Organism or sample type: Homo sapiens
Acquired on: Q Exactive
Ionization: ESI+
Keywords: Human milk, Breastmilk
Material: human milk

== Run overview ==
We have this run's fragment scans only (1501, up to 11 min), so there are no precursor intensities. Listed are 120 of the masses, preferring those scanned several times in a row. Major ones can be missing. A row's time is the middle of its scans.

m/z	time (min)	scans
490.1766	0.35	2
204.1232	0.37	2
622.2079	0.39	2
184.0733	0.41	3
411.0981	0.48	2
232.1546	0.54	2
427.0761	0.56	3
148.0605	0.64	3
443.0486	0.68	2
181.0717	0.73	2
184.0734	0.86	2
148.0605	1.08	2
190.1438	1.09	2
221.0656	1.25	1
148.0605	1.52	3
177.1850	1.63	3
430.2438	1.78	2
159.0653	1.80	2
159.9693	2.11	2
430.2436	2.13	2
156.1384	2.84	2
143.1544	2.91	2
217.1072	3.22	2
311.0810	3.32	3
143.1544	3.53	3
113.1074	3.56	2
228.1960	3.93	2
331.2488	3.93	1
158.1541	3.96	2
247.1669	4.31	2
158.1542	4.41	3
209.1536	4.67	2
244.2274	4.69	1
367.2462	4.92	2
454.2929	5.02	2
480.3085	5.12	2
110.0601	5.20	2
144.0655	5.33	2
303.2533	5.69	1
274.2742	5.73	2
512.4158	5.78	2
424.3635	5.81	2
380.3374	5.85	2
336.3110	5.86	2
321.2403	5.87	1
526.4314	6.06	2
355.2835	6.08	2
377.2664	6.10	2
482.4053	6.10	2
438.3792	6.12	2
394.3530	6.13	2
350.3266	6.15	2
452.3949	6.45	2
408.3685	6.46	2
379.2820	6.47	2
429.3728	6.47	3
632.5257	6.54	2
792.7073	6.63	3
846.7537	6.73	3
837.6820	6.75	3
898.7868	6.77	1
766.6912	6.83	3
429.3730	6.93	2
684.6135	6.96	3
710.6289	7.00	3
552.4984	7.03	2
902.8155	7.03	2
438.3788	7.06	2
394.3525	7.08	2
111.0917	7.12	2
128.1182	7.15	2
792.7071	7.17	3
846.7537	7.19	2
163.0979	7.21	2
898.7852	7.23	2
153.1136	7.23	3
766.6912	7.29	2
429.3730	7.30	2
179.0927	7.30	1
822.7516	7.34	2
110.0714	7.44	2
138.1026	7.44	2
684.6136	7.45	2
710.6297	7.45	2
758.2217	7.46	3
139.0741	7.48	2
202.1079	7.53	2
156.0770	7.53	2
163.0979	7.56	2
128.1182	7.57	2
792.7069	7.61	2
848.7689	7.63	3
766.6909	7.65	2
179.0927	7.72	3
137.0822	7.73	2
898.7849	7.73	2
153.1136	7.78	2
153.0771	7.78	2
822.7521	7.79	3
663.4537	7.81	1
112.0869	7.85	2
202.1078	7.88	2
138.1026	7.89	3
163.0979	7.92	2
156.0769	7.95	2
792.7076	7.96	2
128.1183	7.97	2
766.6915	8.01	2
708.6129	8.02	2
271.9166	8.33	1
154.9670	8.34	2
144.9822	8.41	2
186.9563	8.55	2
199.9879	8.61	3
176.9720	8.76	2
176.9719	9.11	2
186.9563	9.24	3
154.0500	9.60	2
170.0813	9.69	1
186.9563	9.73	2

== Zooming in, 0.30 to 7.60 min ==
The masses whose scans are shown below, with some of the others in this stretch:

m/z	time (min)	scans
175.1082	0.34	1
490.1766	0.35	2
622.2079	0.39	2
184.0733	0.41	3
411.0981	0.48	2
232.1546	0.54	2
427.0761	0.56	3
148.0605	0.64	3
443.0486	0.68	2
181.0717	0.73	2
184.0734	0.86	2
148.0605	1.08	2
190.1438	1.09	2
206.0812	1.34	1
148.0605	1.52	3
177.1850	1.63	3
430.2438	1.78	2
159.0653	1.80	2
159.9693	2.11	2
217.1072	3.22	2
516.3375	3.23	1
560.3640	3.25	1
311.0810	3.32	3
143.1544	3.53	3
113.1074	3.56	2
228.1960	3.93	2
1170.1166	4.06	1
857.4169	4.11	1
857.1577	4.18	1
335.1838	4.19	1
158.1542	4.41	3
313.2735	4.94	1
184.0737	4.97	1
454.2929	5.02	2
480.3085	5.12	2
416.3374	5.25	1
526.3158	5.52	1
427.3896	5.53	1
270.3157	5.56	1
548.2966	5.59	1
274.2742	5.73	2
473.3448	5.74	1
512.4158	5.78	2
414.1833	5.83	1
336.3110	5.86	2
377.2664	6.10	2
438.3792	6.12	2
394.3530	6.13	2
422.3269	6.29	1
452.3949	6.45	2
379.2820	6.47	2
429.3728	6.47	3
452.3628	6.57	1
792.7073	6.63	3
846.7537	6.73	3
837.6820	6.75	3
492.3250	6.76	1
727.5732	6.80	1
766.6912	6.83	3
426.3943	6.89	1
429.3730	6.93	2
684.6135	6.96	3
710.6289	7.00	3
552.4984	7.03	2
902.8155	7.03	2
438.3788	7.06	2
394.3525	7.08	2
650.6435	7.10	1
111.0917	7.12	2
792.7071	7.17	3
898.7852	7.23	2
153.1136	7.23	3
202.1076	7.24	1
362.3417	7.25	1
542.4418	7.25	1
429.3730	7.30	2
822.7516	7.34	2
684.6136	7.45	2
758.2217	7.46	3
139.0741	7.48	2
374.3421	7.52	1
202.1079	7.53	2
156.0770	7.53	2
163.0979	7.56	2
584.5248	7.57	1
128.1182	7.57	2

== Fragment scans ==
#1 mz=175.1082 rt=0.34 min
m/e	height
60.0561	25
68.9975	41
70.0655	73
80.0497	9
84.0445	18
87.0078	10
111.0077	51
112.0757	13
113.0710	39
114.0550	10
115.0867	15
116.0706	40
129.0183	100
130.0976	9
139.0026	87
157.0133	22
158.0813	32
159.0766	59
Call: Ion formula probably C7H15N2O3+.
Fragment ions:
  m/z 68.9975 C3HO2+
  m/z 70.0655 C4H8N+ (loss of C3H7NO3)
  m/z 80.0497 C5H6N+
  m/z 84.0445 C4H6NO+ (loss of C3H9NO2)
  m/z 87.0078 C3H3O3+ (loss of C4H12N2)
  m/z 112.0757 C6H10NO+ (loss of CH5NO2)
  m/z 113.0710 C5H9N2O+ (loss of C2H6O2)
  m/z 114.0550 C5H8NO2+ (loss of C2H7NO)
  m/z 115.0867 C5H11N2O+ (loss of C2H4O2)
  m/z 116.0706 C5H10NO2+ (loss of C2H5NO)
  m/z 158.0813 C7H12NO3+ (loss of NH3)
  m/z 159.0766 C6H11N2O3+ (loss of CH4)

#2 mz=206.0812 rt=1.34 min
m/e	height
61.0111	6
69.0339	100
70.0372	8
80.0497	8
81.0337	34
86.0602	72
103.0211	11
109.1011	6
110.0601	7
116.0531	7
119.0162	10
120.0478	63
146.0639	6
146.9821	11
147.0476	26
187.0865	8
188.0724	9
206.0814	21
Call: Ion formula C11H12NO3+; adduct and structure open. A better scan would help confirm this.
Fragment ions:
  m/z 69.0339 C4H5O+ (loss of C7H7NO2)
  m/z 80.0497 C5H6N+ (loss of C6H6O3)
  m/z 81.0337 C5H5O+ (loss of C6H7NO2)
  m/z 86.0602 C4H8NO+ (loss of C7H4O2)
  m/z 110.0601 C6H8NO+ (loss of C5H4O2)
  m/z 206.0814 C11H12NO3+ precursor

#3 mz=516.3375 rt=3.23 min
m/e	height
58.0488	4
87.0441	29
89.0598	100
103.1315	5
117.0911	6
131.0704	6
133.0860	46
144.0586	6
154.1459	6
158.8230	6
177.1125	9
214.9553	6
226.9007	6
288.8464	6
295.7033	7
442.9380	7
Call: Ion formula probably C23H50NO11+.
Fragment ions:
  m/z 87.0441 C4H7O2+
  m/z 89.0598 C4H9O2+
  m/z 117.0911 C6H13O2+
  m/z 131.0704 C6H11O3+
  m/z 133.0860 C6H13O3+
  m/z 177.1125 C8H17O4+
Candidates for C23H46O11 [M+NH4]+, with the chance of each:
  C=CCOCCOCCOCCOCCOCCOCCOCCOCCOCCOCCO: 0.15
  C=C(C)OCCOCCOCCOCCOCCOCCOCCOCCOCCOCCO (in silico): 0.07
  not listed: 0.78

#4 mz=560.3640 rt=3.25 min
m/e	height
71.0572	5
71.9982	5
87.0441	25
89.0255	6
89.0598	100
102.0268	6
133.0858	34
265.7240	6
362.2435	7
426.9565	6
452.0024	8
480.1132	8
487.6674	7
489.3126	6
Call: Ion formula probably C25H54NO12+. The call may need more than this one scan.
Fragment ions:
  m/z 87.0441 C4H7O2+
  m/z 89.0598 C4H9O2+
  m/z 133.0858 C6H13O3+

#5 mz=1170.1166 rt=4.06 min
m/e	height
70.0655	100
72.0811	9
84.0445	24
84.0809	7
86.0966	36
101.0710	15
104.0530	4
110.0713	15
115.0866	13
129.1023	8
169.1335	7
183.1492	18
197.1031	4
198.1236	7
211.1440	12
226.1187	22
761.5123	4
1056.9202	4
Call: Fragments with one fitting formula: 169.1335 C9H17N2O+, 129.1023 C6H13N2O+, 115.0866 C5H11N2O+, 110.0713 C5H8N3+, 101.0710 C4H9N2O+, 86.0966 C5H12N+, 84.0809 C5H10N+, 84.0445 C4H6NO+, 72.0811 C4H10N+, 70.0655 C4H8N+. Possible markers: 110.0713 (histidine immonium), 86.0966 (leucine or isoleucine immonium), 84.0445 (glutamate or glutamine fragment).

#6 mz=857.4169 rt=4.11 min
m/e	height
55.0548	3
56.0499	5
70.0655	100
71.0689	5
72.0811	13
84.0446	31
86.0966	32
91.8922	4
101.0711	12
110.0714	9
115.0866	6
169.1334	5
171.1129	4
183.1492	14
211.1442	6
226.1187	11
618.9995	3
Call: Fragments with one fitting formula: 115.0866 C5H11N2O+, 110.0714 C5H8N3+, 101.0711 C4H9N2O+, 86.0966 C5H12N+, 84.0446 C4H6NO+, 72.0811 C4H10N+, 70.0655 C4H8N+, 56.0499 C3H6N+. Possible markers: 86.0966 (leucine or isoleucine immonium), 84.0446 (glutamate or glutamine fragment), 70.0655 (proline immonium).

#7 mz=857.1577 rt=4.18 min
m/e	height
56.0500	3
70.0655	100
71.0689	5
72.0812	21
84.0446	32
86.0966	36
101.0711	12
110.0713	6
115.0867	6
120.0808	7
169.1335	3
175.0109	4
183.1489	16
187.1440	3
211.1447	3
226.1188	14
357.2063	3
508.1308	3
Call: Fragments with one fitting formula: 120.0808 C8H10N+, 115.0867 C5H11N2O+, 110.0713 C5H8N3+, 101.0711 C4H9N2O+, 86.0966 C5H12N+, 84.0446 C4H6NO+, 72.0812 C4H10N+, 70.0655 C4H8N+. Possible markers: 86.0966 (leucine or isoleucine immonium), 84.0446 (glutamate or glutamine fragment), 70.0655 (proline immonium).

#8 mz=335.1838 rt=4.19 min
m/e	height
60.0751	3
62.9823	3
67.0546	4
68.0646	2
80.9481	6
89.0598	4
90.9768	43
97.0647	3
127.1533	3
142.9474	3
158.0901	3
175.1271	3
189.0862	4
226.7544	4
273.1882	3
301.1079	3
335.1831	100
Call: Ion formula probably C17H28NaO5+. Another ion of the same compound would help confirm this.

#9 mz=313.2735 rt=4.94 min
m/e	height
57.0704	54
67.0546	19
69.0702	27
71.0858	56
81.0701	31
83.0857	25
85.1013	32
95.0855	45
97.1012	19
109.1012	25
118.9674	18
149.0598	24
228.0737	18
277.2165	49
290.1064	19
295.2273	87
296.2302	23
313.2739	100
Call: Ion formula C19H37O3+; adduct and structure open. May be an in-source fragment.
Fragment ions:
  m/z 57.0704 C4H9+
  m/z 67.0546 C5H7+
  m/z 69.0702 C5H9+
  m/z 71.0858 C5H11+
  m/z 81.0701 C6H9+
  m/z 83.0857 C6H11+
  m/z 85.1013 C6H13+
  m/z 95.0855 C7H11+
  m/z 97.1012 C7H13+
  m/z 109.1012 C8H13+
  m/z 313.2739 C19H37O3+ precursor

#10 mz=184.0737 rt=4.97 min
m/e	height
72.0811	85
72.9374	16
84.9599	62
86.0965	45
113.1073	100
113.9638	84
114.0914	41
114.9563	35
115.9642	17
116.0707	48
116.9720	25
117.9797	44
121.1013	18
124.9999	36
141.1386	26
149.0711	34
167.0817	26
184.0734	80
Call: Ion formula probably C5H15NO4P+. The call may need more than this one scan. Some main peaks are unassigned, so the spectrum may be mixed.

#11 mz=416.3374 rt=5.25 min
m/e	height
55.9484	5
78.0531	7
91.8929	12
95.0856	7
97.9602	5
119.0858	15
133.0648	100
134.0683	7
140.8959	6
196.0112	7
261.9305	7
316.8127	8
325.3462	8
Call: Formula candidates: C23H46NO5+, score 0.50. Assuming C23H46NO5+: peaks explained: 325.3462 C22H45O+, 133.0648 C9H9O+, 119.0858 C9H11+, 95.0856 C7H11+.

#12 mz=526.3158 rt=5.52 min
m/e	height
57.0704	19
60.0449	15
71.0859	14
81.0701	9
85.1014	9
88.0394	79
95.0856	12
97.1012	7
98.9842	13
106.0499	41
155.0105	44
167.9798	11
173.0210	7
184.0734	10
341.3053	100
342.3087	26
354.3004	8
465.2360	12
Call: Tentatively the lipid LPS 18:0 (C24H48NO9P, [M+H]+).
Fragment ions:
  m/z 57.0704 C4H9+
  m/z 60.0449 C2H6NO+
  m/z 71.0859 C5H11+
  m/z 81.0701 C6H9+
  m/z 85.1014 C6H13+
  m/z 88.0394 C3H6NO2+
  m/z 95.0856 C7H11+
  m/z 97.1012 C7H13+
  m/z 98.9842 H4O4P+
  m/z 106.0499 C3H8NO3+
  m/z 155.0105 C3H8O5P+
  m/z 173.0210 C3H10O6P+
  m/z 184.0734 C5H15NO4P+
  m/z 341.3053 C21H41O3+ (loss of C3H8NO6P)
  m/z 354.3004 C21H40NO3+ (loss of C3H9O6P)

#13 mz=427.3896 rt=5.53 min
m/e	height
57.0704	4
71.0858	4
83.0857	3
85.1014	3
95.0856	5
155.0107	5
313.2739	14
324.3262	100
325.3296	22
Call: [M+H]+ of C25H50N2O3; probably carboxymethyl-dimethyl-[3-(octadecanoylamino)propyl]azanium, CCCCCCCCCCCCCCCCCC(=O)NCCC[N+](C)(C)CC(=O)[O-] or a near isomer. Class: Carboxylic acids and derivatives.
Fragment ions:
  m/z 71.0858 C5H11+
  m/z 95.0856 C7H11+
  m/z 313.2739 C19H37O3+ (loss of C6H14N2)
  m/z 324.3262 C21H42NO+ (loss of C4H9NO2)

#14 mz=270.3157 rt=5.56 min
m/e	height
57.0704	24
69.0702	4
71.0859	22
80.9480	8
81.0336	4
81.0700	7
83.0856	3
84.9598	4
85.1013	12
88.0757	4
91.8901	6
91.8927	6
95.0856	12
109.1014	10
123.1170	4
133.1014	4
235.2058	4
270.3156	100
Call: Ion formula C18H40N+; adduct and structure open.

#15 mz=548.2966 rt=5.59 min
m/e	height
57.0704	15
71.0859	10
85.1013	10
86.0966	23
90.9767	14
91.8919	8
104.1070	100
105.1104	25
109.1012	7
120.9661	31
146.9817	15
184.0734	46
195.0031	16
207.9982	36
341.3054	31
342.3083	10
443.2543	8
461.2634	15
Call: Comes out with scan 12, and the two masses fit one molecule, C24H48NO9P, as [M+H]+ there and [M+Na]+ here. Tentatively the lipid LPS 18:0 (C24H48NO9P, [M+Na]+).
Fragment ions:
  m/z 57.0704 C4H9+
  m/z 71.0859 C5H11+
  m/z 85.1013 C6H13+
  m/z 86.0966 C5H12N+
  m/z 104.1070 C5H14NO+
  m/z 109.1012 C8H13+
  m/z 146.9817 C2H5NaO4P+
  m/z 195.0031 C3H9NaO6P+
  m/z 207.9982 C3H8NNaO6P+
  m/z 341.3054 C21H41O3+
  m/z 443.2543 C21H41NaO6P+ (loss of C3H7NO3)
  m/z 461.2634 C21H43NaO7P+ (loss of C3H5NO2)

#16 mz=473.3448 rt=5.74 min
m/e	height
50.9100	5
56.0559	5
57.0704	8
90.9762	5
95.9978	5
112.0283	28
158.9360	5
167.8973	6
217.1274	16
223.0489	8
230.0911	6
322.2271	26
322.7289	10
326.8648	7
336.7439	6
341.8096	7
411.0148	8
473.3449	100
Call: Ion formula probably C24H50NaO7+. Another ion of the same compound would help confirm this.

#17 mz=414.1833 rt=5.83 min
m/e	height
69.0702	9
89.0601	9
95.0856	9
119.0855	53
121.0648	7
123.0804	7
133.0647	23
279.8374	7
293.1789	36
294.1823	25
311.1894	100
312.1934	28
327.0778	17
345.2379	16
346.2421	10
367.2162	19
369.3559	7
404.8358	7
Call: Fragments with one fitting formula: 123.0804 C8H11O+, 121.0648 C8H9O+, 119.0855 C9H11+, 95.0856 C7H11+, 89.0601 C4H9O2+, 69.0702 C5H9+.

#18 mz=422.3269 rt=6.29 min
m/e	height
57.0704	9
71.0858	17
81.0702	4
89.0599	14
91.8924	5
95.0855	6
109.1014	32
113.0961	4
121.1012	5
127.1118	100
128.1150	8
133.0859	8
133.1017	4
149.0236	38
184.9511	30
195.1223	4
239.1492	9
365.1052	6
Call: C25H44NO4+; most likely C25H40O4 as [M+NH4]+. No structure assigned.
Fragment ions:
  m/z 57.0704 C4H9+
  m/z 71.0858 C5H11+
  m/z 95.0855 C7H11+
  m/z 109.1014 C8H13+
  m/z 113.0961 C7H13O+
  m/z 121.1012 C9H13+
  m/z 127.1118 C8H15O+
  m/z 149.0236 C8H5O3+

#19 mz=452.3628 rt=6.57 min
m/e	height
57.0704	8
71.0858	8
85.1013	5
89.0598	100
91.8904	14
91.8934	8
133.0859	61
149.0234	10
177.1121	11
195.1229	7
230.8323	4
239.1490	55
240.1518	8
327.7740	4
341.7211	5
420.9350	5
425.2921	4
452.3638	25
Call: Fragments with one fitting formula: 133.0859 C6H13O3+, 89.0598 C4H9O2+, 71.0858 C5H11+. Possible markers: 133.0859 (polyethylene glycol unit), 89.0598 (polyethylene glycol unit).

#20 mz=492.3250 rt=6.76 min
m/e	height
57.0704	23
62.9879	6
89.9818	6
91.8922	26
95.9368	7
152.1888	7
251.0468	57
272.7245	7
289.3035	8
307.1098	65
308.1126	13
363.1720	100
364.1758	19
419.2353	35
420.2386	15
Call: Tentatively bis(2,4-ditert-butylphenyl) hydrogen phosphate, CC(C)(C)c1ccc(OP(=O)(O)Oc2ccc(C(C)(C)C)cc2C(C)(C)C)c(C(C)(C)C)c1 (C28H43O4P, [M+NH4]+). Class: Organic phosphoric acids and derivatives.
Fragment ions:
  m/z 57.0704 C4H9+
  m/z 251.0468 C12H12O4P+
  m/z 307.1098 C16H20O4P+ (loss of C12H27N)
  m/z 363.1720 C20H28O4P+ (loss of C8H19N)
  m/z 419.2353 C24H36O4P+ (loss of C4H11N)
Candidates for C28H43O4P [M+NH4]+, with the chance of each:
  bis(2,4-ditert-butylphenyl) hydrogen phosphate, CC(C)(C)c1ccc(OP(=O)(O)Oc2ccc(C(C)(C)C)cc2C(C)(C)C)c(C(C)(C)C)c1: 0.62
  bis(2,6-ditert-butylphenyl) hydrogen phosphate, CC(C)(C)c1cccc(C(C)(C)C)c1OP(=O)(O)Oc1c(C(C)(C)C)cccc1C(C)(C)C: 0.04
  bis(3,5-ditert-butylphenyl) hydrogen phosphate, CC(C)(C)c1cc(OP(=O)(O)Oc2cc(C(C)(C)C)cc(C(C)(C)C)c2)cc(C(C)(C)C)c1: 0.03
  not listed: 0.31

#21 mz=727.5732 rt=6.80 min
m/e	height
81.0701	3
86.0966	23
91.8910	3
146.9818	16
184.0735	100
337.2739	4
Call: Ion formula probably C39H81N2NaO6P+. The call may need more than this one scan.
Fragment ions:
  m/z 86.0966 C5H12N+
  m/z 146.9818 C2H5NaO4P+

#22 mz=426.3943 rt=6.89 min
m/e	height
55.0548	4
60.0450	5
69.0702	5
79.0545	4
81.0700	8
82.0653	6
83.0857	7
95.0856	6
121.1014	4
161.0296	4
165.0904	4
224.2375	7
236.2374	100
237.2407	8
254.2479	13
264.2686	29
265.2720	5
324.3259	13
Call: C26H52NO3+; most likely C26H51NO3 as [M+H]+. No structure assigned.
Fragment ions:
  m/z 55.0548 C4H7+
  m/z 60.0450 C2H6NO+
  m/z 69.0702 C5H9+
  m/z 79.0545 C6H7+
  m/z 81.0700 C6H9+
  m/z 82.0653 C5H8N+
  m/z 83.0857 C6H11+
  m/z 95.0856 C7H11+
  m/z 121.1014 C9H13+
  m/z 165.0904 C10H13O2+
  m/z 224.2375 C15H30N+
  m/z 236.2374 C16H30N+ (loss of C10H22O3)
  m/z 254.2479 C16H32NO+ (loss of C10H20O2)
  m/z 264.2686 C18H34N+ (loss of C8H18O3)
  m/z 324.3259 C21H42NO+ (loss of C5H10O2)

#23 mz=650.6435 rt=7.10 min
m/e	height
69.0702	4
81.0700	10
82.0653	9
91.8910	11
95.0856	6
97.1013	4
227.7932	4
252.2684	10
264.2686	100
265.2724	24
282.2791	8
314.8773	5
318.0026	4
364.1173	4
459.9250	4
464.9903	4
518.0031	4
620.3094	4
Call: Level 3: Cer 18:1;O2/24:0 | C42H83NO3 | [M+H]+. Double-bond positions are not determined.
Fragment ions:
  m/z 69.0702 C5H9+
  m/z 81.0700 C6H9+
  m/z 82.0653 C5H8N+
  m/z 95.0856 C7H11+
  m/z 252.2684 C17H34N+
  m/z 264.2686 C18H34N+
  m/z 282.2791 C18H36NO+

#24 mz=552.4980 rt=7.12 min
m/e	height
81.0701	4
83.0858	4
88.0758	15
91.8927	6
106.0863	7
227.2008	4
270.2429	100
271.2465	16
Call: Ion formula C34H66NO4+; adduct and structure open. Class: Fatty Acyls.
Fragment ions:
  m/z 81.0701 C6H9+
  m/z 88.0758 C4H10NO+
  m/z 106.0863 C4H12NO2+
  m/z 227.2008 C14H27O2+
  m/z 270.2429 C16H32NO2+

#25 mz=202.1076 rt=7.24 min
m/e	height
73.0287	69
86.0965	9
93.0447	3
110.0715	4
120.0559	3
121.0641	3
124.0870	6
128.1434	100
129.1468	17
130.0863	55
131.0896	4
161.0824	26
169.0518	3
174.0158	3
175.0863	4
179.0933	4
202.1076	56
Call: Ion formula C9H16NO4+; adduct and structure open.

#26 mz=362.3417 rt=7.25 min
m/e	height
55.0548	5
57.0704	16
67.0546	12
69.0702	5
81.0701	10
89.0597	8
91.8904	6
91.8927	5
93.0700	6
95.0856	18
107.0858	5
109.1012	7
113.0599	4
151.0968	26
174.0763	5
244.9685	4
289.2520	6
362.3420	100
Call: Ion formula C24H44NO+; adduct and structure open. A better scan would help confirm this.
Fragment ions:
  m/z 55.0548 C4H7+
  m/z 57.0704 C4H9+
  m/z 67.0546 C5H7+
  m/z 69.0702 C5H9+
  m/z 81.0701 C6H9+
  m/z 93.0700 C7H9+
  m/z 95.0856 C7H11+
  m/z 107.0858 C8H11+
  m/z 109.1012 C8H13+
  m/z 289.2520 C20H33O+ (loss of C4H11N)
  m/z 362.3420 C24H44NO+ precursor

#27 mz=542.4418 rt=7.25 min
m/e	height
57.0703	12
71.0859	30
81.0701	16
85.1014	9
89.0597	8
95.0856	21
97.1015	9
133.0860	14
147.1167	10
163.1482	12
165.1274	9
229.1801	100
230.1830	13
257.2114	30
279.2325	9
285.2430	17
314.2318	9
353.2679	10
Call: C31H60NO6+; most likely C31H56O6 as [M+NH4]+. No structure assigned.
Fragment ions:
  m/z 57.0703 C4H9+
  m/z 71.0859 C5H11+
  m/z 81.0701 C6H9+
  m/z 85.1014 C6H13+
  m/z 95.0856 C7H11+
  m/z 97.1015 C7H13+
  m/z 147.1167 C11H15+
  m/z 163.1482 C12H19+
  m/z 165.1274 C11H17O+
  m/z 229.1801 C13H25O3+
  m/z 257.2114 C15H29O3+
  m/z 279.2325 C18H31O2+
  m/z 285.2430 C17H33O3+
  m/z 314.2318 C17H32NO4+
  m/z 353.2679 C21H37O4+ (loss of C10H23NO2)

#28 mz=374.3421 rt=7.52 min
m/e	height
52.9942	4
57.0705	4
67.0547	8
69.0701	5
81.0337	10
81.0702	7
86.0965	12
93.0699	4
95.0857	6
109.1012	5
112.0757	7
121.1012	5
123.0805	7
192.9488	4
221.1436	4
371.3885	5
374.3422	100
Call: Ion formula probably C25H44NO+.
Fragment ions:
  m/z 57.0705 C4H9+
  m/z 67.0547 C5H7+
  m/z 69.0701 C5H9+
  m/z 81.0337 C5H5O+
  m/z 81.0702 C6H9+
  m/z 86.0965 C5H12N+
  m/z 93.0699 C7H9+
  m/z 95.0857 C7H11+
  m/z 109.1012 C8H13+
  m/z 112.0757 C6H10NO+
  m/z 121.1012 C9H13+
  m/z 123.0805 C8H11O+
  m/z 374.3422 C25H44NO+ precursor

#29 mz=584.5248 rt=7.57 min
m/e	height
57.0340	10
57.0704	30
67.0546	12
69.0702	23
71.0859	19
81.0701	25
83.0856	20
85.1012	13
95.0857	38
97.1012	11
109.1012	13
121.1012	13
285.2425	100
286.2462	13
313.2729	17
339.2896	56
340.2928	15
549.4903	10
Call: diacylglycerol; DG 14:0_18:1; C35H66O5; [M+NH4]+. Double-bond positions are not determined.
Fragment ions:
  m/z 57.0340 C3H5O+
  m/z 57.0704 C4H9+
  m/z 67.0546 C5H7+
  m/z 69.0702 C5H9+
  m/z 71.0859 C5H11+
  m/z 81.0701 C6H9+
  m/z 83.0856 C6H11+
  m/z 85.1012 C6H13+
  m/z 95.0857 C7H11+
  m/z 97.1012 C7H13+
  m/z 109.1012 C8H13+
  m/z 121.1012 C9H13+
  m/z 285.2425 C17H33O3+
  m/z 339.2896 C21H39O3+

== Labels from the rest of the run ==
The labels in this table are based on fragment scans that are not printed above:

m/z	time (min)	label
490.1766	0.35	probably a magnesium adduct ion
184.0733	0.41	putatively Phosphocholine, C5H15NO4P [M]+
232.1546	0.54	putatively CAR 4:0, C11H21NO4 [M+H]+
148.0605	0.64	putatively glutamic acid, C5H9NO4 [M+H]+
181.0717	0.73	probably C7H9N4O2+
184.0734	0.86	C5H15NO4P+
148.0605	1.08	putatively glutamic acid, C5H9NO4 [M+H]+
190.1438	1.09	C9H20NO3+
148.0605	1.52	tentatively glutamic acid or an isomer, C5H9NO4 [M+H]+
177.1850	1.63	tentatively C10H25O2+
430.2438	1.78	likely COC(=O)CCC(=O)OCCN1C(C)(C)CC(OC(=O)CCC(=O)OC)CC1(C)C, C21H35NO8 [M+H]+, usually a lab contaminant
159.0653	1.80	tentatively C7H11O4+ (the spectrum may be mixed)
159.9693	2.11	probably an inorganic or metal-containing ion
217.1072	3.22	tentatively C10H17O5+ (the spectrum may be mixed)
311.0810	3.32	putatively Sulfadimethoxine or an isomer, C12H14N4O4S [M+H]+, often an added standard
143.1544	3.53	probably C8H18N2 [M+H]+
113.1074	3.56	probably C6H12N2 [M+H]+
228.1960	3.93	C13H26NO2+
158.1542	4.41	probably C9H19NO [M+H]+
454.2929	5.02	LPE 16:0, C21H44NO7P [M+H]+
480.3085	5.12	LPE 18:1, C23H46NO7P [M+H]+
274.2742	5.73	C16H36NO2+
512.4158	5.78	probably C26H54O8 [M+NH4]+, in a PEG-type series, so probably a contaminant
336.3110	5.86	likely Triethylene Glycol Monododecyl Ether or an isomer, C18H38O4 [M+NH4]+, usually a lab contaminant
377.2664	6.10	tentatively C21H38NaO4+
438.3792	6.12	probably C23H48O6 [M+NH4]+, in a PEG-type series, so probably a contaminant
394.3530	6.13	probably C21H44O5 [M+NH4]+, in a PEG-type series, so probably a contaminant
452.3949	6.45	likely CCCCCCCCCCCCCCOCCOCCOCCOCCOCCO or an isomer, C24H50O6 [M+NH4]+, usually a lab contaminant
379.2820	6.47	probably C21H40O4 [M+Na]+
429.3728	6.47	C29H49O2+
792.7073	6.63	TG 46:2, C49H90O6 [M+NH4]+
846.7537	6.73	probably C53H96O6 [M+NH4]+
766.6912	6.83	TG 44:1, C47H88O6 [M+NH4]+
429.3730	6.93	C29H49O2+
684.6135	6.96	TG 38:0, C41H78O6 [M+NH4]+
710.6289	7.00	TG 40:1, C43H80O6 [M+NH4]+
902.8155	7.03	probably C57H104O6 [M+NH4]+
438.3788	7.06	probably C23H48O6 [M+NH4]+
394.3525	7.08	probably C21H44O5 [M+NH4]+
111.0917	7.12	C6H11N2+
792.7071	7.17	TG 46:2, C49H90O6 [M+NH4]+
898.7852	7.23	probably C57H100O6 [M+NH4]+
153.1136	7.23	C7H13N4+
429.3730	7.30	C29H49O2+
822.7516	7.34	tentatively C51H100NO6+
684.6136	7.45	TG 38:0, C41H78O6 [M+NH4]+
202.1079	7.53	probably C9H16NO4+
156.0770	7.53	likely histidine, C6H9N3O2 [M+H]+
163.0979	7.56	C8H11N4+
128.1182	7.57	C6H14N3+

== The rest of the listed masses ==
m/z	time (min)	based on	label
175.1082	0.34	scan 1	tentatively C7H15N2O3+
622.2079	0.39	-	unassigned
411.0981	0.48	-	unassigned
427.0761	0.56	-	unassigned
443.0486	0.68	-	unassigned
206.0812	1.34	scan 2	probably C11H12NO3+
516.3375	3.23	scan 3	tentatively C23H50NO11+
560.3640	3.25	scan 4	tentatively C25H54NO12+
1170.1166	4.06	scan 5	unassigned
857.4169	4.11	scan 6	unassigned
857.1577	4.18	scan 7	unassigned
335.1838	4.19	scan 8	tentatively C17H28NaO5+
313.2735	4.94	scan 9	C19H37O3+
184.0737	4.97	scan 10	tentatively C5H15NO4P+ (the spectrum may be mixed)
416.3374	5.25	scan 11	unassigned
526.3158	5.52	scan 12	tentatively LPS 18:0, C24H48NO9P [M+H]+
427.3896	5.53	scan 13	likely carboxymethyl-dimethyl-[3-(octadecanoylamino)propyl]azanium or an isomer, C25H50N2O3 [M+H]+, usually a lab contaminant
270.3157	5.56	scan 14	probably C18H40N+
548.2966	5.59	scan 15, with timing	probably [M+Na]+ of the molecule that gives 526.3158 (tentatively LPS 18:0)
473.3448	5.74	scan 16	tentatively C24H50NaO7+
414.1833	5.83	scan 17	unassigned
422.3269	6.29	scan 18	probably C25H40O4 [M+NH4]+
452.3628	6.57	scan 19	unassigned
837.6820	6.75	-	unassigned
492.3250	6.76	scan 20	tentatively bis(2,4-ditert-butylphenyl) hydrogen phosphate, C28H43O4P [M+NH4]+, usually a lab contaminant
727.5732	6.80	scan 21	tentatively C39H81N2NaO6P+
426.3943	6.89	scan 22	probably C26H51NO3 [M+H]+
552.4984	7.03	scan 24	C34H66NO4+
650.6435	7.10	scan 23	Cer 18:1;O2/24:0, C42H83NO3 [M+H]+
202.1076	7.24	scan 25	probably C9H16NO4+
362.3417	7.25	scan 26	probably C24H44NO+
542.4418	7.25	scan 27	probably C31H56O6 [M+NH4]+
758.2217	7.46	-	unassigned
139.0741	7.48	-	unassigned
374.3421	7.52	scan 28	tentatively C25H44NO+
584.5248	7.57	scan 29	DG 14:0_18:1, C35H66O5 [M+NH4]+

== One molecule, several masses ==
- At 5.52 min, 2 masses probably come from one molecule, tentatively LPS 18:0 (C24H48NO9P): 526.3158 [M+H]+ and 548.2966 [M+Na]+.